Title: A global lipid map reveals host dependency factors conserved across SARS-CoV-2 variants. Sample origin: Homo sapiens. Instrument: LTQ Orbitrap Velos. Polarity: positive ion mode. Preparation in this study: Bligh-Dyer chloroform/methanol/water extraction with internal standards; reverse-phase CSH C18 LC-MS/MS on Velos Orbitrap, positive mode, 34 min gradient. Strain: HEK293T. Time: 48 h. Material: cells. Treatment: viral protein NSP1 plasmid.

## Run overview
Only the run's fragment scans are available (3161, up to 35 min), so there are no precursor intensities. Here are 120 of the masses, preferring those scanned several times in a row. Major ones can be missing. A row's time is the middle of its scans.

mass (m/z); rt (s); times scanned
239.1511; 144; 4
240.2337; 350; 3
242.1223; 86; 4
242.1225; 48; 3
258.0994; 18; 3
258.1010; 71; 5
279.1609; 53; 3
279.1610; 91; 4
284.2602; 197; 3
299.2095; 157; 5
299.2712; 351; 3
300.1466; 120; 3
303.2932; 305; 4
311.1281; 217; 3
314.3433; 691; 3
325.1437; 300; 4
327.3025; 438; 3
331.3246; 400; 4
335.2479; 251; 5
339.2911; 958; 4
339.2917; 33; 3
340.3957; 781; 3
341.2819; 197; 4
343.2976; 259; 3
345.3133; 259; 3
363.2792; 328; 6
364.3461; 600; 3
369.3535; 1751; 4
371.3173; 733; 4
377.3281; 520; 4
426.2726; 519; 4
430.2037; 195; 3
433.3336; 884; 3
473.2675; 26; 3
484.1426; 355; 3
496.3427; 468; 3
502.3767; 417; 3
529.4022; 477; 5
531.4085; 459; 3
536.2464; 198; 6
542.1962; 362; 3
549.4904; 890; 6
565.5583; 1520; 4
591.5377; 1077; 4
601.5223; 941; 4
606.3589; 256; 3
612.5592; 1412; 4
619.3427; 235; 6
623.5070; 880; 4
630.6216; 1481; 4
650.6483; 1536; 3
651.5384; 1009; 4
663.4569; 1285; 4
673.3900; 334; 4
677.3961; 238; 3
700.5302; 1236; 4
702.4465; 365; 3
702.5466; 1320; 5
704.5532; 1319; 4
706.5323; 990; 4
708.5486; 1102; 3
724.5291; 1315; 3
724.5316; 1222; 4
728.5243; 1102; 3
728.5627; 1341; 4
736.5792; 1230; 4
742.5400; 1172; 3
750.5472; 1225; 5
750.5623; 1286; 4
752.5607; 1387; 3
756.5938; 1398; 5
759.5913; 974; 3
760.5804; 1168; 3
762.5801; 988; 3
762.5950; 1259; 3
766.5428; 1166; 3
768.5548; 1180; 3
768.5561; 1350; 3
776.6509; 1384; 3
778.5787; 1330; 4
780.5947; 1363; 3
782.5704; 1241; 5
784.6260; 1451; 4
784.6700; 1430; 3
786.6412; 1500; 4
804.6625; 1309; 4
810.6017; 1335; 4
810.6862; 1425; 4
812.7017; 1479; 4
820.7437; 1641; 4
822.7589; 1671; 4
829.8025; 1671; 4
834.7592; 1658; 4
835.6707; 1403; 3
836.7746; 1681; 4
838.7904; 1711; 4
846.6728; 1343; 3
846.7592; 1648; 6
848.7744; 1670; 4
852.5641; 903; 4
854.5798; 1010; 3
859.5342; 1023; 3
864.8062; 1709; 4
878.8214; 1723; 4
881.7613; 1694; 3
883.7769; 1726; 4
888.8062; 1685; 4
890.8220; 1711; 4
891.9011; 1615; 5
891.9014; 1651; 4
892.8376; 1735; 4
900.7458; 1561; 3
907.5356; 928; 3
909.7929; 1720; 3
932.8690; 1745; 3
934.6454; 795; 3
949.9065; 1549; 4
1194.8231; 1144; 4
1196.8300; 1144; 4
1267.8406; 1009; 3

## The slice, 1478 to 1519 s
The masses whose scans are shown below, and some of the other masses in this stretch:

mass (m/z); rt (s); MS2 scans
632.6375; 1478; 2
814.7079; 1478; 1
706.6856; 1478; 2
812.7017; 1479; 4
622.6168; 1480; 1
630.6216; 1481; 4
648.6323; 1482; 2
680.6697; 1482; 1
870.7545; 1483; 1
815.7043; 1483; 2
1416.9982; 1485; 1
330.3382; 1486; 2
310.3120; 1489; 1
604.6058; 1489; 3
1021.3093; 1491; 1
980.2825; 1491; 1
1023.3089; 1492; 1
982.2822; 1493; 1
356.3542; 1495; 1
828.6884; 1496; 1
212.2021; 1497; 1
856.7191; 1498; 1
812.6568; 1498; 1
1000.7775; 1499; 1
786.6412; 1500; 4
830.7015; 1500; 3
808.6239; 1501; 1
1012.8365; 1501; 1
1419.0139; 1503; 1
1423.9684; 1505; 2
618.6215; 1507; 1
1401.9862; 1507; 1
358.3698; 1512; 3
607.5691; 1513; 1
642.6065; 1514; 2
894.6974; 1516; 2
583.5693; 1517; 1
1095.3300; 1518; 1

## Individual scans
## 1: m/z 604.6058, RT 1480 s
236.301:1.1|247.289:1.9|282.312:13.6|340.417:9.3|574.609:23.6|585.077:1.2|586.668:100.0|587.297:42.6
Reads as inorganic or metal-containing ion. Estimated probability 0.80.

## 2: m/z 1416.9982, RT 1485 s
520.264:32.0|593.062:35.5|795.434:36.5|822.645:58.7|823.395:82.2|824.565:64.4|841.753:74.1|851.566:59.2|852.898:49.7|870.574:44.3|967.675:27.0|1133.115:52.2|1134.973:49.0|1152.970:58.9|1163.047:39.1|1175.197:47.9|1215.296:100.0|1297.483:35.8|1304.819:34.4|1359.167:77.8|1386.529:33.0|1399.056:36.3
Tentative composition C77H144NO17P2+. A better scan would help confirm this.

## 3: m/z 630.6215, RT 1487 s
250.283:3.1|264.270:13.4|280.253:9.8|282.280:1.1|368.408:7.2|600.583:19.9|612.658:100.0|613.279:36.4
The ion is C42H80NO2+. A better scan would help confirm this. Some main peaks are unassigned, so the spectrum may be mixed.

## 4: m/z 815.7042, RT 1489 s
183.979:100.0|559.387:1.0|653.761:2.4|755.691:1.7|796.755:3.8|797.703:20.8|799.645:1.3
Tentative composition C47H96N2O6P+.

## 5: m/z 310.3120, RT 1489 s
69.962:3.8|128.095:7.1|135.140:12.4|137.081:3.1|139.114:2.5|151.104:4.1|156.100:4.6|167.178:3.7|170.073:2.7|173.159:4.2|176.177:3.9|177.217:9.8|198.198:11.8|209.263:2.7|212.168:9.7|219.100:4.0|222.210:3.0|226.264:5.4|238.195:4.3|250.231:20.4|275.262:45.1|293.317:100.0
Tentative composition C20H40NO+. Some main peaks are unassigned, so the spectrum may be mixed.

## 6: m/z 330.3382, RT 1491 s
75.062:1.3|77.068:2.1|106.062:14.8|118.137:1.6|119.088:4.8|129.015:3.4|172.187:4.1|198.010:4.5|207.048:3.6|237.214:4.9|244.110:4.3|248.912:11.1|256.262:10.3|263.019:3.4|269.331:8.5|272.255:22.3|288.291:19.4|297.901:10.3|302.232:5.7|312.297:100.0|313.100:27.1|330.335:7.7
Tentative composition C20H44NO2+. Some main peaks are unassigned, so the spectrum may be mixed.

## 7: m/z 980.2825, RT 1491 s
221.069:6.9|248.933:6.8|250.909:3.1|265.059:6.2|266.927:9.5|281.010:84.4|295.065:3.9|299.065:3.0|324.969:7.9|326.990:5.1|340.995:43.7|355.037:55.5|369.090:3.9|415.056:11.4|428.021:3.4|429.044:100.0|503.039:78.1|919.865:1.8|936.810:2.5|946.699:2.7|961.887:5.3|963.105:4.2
Reads as siloxane background ion. A better scan would help confirm this. Estimated probability 0.93.

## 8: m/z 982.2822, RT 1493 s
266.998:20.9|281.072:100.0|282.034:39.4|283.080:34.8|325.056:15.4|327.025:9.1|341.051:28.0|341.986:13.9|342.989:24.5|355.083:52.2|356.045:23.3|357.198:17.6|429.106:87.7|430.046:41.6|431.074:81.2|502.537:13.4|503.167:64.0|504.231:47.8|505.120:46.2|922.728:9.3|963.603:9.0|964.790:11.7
Reads as siloxane background ion. A better scan would help confirm this. Estimated probability 0.93.

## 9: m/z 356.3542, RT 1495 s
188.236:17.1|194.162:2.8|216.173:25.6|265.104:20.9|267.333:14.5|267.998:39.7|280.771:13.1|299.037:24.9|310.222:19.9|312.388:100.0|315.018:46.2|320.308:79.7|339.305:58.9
Tentative composition C22H46NO2+. Some main peaks are unassigned, so the spectrum may be mixed.

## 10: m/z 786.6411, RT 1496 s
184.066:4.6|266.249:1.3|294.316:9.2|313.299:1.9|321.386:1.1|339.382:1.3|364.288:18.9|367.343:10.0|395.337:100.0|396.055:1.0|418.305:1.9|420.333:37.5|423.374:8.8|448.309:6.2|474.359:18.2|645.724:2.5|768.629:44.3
Tentative composition C45H89NO7P+. A better scan would help confirm this.

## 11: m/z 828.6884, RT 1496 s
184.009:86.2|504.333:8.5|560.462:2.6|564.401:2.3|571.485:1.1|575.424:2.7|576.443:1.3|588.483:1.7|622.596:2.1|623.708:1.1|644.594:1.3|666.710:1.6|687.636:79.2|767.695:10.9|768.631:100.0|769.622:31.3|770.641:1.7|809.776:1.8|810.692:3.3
Tentatively the lipid PC O-40:2 (C48H94NO7P, [M+H]+). A better scan would help confirm this. Estimated probability 0.69.
Peaks:
- m/z 768.631 C45H87NO6P+ (loss of C3H8O)

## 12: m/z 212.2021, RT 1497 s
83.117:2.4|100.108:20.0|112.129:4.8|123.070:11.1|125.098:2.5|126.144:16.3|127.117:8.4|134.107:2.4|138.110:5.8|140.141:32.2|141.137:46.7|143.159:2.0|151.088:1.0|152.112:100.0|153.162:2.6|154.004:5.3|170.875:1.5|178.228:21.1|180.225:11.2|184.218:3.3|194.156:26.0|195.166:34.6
Tentative composition C13H26NO+. Some main peaks are unassigned, so the spectrum may be mixed.

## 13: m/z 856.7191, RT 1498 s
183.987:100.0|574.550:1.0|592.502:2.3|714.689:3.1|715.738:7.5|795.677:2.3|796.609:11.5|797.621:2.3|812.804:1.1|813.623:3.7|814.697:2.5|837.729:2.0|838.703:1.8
Tentative composition C50H99NO7P+. A better scan would help confirm this.

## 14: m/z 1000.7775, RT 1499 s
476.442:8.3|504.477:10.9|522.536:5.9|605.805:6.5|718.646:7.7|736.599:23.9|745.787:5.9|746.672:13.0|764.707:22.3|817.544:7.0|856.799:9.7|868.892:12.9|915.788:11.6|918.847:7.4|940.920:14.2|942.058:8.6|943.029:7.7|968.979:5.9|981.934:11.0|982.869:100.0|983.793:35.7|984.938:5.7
Tentative composition C60H107NO8P+. A better scan would help confirm this.

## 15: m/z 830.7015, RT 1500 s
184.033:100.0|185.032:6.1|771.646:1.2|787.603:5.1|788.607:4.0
Tentative composition C48H97NO7P+. A better scan would help confirm this. Estimated probability 0.88.

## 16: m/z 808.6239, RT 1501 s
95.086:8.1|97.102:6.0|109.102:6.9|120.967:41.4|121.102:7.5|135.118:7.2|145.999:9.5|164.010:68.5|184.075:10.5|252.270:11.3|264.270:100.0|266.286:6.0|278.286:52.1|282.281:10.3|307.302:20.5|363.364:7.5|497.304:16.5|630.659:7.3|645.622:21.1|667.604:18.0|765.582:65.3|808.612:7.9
Tentative composition C47H87NO7P+. A better scan would help confirm this. Estimated probability 0.77.
Peaks:
- m/z 95.086 C7H11+
- m/z 97.102 C7H13+
- m/z 109.102 C8H13+
- m/z 121.102 C9H13+
- m/z 135.118 C10H15+
- m/z 184.075 C5H15NO4P+
- m/z 252.270 C17H34N+
- m/z 264.270 C18H34N+
- m/z 266.286 C18H36N+
- m/z 278.286 C19H36N+
- m/z 282.281 C18H36NO+
- m/z 307.302 C21H39O+
- m/z 363.364 C25H47O+
- m/z 630.659 C43H84NO+ (loss of C4H3O6P)
- m/z 645.622 C43H81O3+ (loss of C4H6NO4P)
- m/z 667.604 C45H79O3+ (loss of C2H8NO4P)
- m/z 765.582 C45H82O7P+ (loss of C2H5N)

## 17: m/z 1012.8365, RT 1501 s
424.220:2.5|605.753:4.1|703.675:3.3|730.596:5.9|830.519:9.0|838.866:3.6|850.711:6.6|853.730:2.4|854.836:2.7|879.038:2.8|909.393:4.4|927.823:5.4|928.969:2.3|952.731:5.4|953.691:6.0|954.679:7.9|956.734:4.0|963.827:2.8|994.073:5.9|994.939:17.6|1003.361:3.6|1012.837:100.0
Tentative composition C66H110NO6+.

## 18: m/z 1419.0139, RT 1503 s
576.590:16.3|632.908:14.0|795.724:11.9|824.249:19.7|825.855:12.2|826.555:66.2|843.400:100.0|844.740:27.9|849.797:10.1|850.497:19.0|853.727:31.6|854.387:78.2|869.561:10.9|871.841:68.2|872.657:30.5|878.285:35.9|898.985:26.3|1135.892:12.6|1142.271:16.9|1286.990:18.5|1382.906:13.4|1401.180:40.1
Tentative composition C77H146NO17P2+. Some main peaks are unassigned, so the spectrum may be mixed.

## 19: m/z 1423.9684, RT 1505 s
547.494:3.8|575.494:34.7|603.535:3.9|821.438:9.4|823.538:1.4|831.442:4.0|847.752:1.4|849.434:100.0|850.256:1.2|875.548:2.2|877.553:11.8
Tentative composition C77H142NaO17P2+. A better scan would help confirm this. Some main peaks are unassigned, so the spectrum may be mixed.

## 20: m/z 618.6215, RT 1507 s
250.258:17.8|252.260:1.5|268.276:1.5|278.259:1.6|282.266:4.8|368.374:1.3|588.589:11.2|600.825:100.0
Tentative composition C41H80NO2+. Some main peaks are unassigned, so the spectrum may be mixed.

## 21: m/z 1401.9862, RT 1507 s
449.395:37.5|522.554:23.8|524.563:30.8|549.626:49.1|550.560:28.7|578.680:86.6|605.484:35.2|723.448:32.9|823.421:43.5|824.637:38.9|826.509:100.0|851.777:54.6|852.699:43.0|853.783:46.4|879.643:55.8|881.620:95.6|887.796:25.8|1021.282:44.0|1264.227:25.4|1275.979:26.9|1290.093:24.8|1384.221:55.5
Tentative composition C77H143O17P2+. This ion alone may not settle the call. Some main peaks are unassigned, so the spectrum may be mixed.

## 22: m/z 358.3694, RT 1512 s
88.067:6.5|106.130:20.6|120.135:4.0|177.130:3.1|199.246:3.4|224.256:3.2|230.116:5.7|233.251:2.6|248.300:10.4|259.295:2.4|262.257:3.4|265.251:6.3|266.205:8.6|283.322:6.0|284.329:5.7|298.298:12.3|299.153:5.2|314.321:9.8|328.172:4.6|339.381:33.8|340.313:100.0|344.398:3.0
Tentative composition C22H48NO2+.

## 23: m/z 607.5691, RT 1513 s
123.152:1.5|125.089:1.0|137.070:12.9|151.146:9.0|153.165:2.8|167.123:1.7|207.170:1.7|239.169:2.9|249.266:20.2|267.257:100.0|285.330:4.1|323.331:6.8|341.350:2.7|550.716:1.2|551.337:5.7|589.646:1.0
Tentative composition C39H75O4+. A better scan would help confirm this. Some main peaks are unassigned, so the spectrum may be mixed.

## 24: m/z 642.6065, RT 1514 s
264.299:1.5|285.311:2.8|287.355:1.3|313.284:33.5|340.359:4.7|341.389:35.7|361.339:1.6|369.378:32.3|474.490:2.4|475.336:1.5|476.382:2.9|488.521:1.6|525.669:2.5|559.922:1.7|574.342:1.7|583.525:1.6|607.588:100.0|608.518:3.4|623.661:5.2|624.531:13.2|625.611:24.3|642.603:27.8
Tentative composition C39H80NO5+.

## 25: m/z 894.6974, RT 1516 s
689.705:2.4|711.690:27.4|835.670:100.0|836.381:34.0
Tentative composition C50H98NNaO8P+. This ion alone may not settle the call. Some main peaks are unassigned, so the spectrum may be mixed.

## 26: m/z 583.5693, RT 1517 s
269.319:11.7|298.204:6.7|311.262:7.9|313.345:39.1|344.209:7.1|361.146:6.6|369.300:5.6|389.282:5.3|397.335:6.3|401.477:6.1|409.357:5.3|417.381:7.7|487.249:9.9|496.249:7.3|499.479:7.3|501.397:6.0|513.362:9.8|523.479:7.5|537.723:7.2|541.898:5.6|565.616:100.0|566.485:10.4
Tentative composition C37H75O4+. A better scan would help confirm this.

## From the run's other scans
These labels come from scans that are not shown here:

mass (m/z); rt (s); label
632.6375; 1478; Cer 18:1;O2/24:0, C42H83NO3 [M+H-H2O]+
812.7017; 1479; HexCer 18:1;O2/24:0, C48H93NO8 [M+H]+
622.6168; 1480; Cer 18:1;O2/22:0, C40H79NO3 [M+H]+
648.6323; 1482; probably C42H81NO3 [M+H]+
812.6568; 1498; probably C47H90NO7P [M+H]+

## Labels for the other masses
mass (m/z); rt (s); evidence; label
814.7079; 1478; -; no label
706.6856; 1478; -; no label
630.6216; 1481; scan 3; probably C42H80NO2+ (the spectrum may be mixed)
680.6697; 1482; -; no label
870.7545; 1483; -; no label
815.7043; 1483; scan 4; tentatively C47H96N2O6P+
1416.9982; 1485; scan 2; tentatively C77H144NO17P2+
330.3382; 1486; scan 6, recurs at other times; tentatively C20H44NO2+ (the spectrum may be mixed) (perhaps background, or a peak's tail)
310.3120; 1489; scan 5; tentatively C20H40NO+ (the spectrum may be mixed)
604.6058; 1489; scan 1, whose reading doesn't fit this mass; no label
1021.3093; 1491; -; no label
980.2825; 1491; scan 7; probably a siloxane background ion
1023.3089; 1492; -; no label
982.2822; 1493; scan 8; probably a siloxane background ion
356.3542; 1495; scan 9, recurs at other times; tentatively C22H46NO2+ (the spectrum may be mixed) (perhaps background, or a peak's tail)
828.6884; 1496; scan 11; tentatively PC O-40:2, C48H94NO7P [M+H]+
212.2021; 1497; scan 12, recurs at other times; tentatively C13H26NO+ (the spectrum may be mixed) (perhaps background, or a peak's tail)
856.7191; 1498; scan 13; tentatively C50H99NO7P+
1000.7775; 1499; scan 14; tentatively C60H107NO8P+
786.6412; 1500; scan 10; tentatively C45H89NO7P+
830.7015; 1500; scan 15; tentatively C48H97NO7P+
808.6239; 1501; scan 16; tentatively C47H87NO7P+
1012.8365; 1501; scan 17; tentatively C66H110NO6+
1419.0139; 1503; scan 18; tentatively C77H146NO17P2+ (the spectrum may be mixed)
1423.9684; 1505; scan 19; tentatively C77H142NaO17P2+ (the spectrum may be mixed)
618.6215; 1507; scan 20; tentatively C41H80NO2+ (the spectrum may be mixed)
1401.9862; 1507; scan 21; tentatively C77H143O17P2+ (the spectrum may be mixed)
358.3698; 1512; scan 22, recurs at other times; tentatively C22H48NO2+ (perhaps background, or a peak's tail)
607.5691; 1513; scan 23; tentatively C39H75O4+ (the spectrum may be mixed)
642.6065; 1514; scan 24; tentatively C39H80NO5+
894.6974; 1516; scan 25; tentatively C50H98NNaO8P+ (the spectrum may be mixed)
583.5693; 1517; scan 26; tentatively C37H75O4+
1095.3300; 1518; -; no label